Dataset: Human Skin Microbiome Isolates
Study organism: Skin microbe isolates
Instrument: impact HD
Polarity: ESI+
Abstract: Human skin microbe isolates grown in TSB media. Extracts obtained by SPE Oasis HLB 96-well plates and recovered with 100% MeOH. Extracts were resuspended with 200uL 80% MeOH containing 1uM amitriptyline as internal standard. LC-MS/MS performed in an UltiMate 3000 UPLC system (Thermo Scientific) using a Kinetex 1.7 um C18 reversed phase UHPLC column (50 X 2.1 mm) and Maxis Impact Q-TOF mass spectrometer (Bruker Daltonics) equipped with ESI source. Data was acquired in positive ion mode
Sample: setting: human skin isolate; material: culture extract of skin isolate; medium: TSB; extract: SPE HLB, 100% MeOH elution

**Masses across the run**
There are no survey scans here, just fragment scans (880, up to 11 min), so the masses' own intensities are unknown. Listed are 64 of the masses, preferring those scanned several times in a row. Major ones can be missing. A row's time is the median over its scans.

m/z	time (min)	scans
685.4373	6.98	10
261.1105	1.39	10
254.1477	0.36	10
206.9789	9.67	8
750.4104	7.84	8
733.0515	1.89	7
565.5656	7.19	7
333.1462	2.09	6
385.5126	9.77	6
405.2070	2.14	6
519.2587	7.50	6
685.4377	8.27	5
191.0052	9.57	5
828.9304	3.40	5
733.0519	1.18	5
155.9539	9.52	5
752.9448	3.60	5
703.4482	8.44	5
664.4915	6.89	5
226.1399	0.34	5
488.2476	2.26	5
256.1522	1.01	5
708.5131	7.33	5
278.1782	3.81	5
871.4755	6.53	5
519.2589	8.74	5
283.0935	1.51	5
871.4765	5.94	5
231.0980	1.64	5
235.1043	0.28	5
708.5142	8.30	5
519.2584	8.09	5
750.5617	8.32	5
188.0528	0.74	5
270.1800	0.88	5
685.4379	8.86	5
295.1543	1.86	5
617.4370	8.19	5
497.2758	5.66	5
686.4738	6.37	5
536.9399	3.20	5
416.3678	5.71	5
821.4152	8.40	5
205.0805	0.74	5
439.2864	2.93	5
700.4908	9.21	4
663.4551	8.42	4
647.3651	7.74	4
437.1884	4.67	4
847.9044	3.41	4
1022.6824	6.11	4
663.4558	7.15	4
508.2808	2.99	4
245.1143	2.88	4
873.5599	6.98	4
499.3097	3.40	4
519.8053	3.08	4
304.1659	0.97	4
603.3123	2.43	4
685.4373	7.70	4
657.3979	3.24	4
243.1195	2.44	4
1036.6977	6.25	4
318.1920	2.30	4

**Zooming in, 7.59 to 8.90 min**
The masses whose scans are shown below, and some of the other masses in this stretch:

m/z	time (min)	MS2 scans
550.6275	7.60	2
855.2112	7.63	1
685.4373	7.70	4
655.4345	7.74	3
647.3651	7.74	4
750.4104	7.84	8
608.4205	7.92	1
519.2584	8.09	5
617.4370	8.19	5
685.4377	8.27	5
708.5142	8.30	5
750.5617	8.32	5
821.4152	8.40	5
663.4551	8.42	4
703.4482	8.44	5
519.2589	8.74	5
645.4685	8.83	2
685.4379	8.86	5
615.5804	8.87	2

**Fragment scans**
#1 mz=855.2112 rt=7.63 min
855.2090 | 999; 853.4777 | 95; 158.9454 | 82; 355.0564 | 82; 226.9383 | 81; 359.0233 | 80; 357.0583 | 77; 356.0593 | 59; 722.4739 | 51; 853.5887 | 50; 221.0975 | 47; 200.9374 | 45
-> Ion formula probably C42H40NaO18+. A better scan would help confirm this.

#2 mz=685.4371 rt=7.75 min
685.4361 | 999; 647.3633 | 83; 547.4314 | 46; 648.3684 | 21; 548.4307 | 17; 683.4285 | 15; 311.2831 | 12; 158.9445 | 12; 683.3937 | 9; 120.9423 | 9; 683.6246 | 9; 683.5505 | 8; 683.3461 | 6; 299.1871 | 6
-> Ion formula probably C42H63NaO4P+. Another ion of the same compound would help confirm this.

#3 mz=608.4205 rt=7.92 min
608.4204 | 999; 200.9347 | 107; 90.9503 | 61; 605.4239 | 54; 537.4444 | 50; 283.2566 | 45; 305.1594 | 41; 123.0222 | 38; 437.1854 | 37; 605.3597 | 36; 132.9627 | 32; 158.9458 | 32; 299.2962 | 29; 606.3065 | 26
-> Ion formula probably C31H64NO6P2+. A better scan would help confirm this.

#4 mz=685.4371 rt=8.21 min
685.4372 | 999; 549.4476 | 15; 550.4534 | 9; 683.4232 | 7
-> The ion is C42H63NaO4P+. Another ion of the same compound would help confirm this.

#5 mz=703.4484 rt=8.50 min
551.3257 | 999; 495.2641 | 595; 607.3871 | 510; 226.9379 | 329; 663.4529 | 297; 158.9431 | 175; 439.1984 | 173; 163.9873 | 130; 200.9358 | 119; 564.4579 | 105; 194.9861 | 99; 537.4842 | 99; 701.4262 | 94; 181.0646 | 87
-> Ion formula probably C42H65NaO5P+. Confidence 0.87.
Peak assignments:
  607.3871 = C36H57NaO4P+ loss of C6H8O
  551.3257 = C32H49NaO4P+
  181.0646 = C13H9O+

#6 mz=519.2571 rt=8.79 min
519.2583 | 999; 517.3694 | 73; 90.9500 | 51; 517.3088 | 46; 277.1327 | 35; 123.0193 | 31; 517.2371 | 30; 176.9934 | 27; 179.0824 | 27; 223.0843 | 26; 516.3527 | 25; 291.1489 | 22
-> The ion is C27H34F3N4O3+. A better scan would help confirm this.

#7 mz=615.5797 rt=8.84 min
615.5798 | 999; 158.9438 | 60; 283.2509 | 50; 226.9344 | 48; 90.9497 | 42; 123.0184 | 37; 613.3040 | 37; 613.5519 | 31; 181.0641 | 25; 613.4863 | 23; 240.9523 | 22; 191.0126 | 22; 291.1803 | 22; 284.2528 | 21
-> Ion formula probably C38H76N2NaO2+. A better scan would help confirm this.

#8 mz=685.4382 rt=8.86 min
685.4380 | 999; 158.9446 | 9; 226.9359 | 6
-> The ion is C42H63NaO4P+. Another ion of the same compound would help confirm this.

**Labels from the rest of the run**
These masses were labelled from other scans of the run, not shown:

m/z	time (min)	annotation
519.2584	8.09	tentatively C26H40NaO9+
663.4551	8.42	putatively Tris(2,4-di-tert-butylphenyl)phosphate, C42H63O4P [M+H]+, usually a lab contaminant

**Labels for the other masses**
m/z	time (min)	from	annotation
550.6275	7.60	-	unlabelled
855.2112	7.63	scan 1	tentatively C42H40NaO18+
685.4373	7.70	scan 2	tentatively C42H63NaO4P+
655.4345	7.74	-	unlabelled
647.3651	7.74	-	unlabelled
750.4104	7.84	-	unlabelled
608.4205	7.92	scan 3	tentatively C31H64NO6P2+
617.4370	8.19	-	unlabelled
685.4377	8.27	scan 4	probably C42H63NaO4P+
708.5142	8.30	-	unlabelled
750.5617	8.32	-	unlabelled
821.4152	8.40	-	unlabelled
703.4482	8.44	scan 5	tentatively C42H65NaO5P+
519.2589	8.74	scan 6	probably C27H34F3N4O3+
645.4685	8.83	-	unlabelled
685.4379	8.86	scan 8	probably C42H63NaO4P+
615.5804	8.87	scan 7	tentatively C38H76N2NaO2+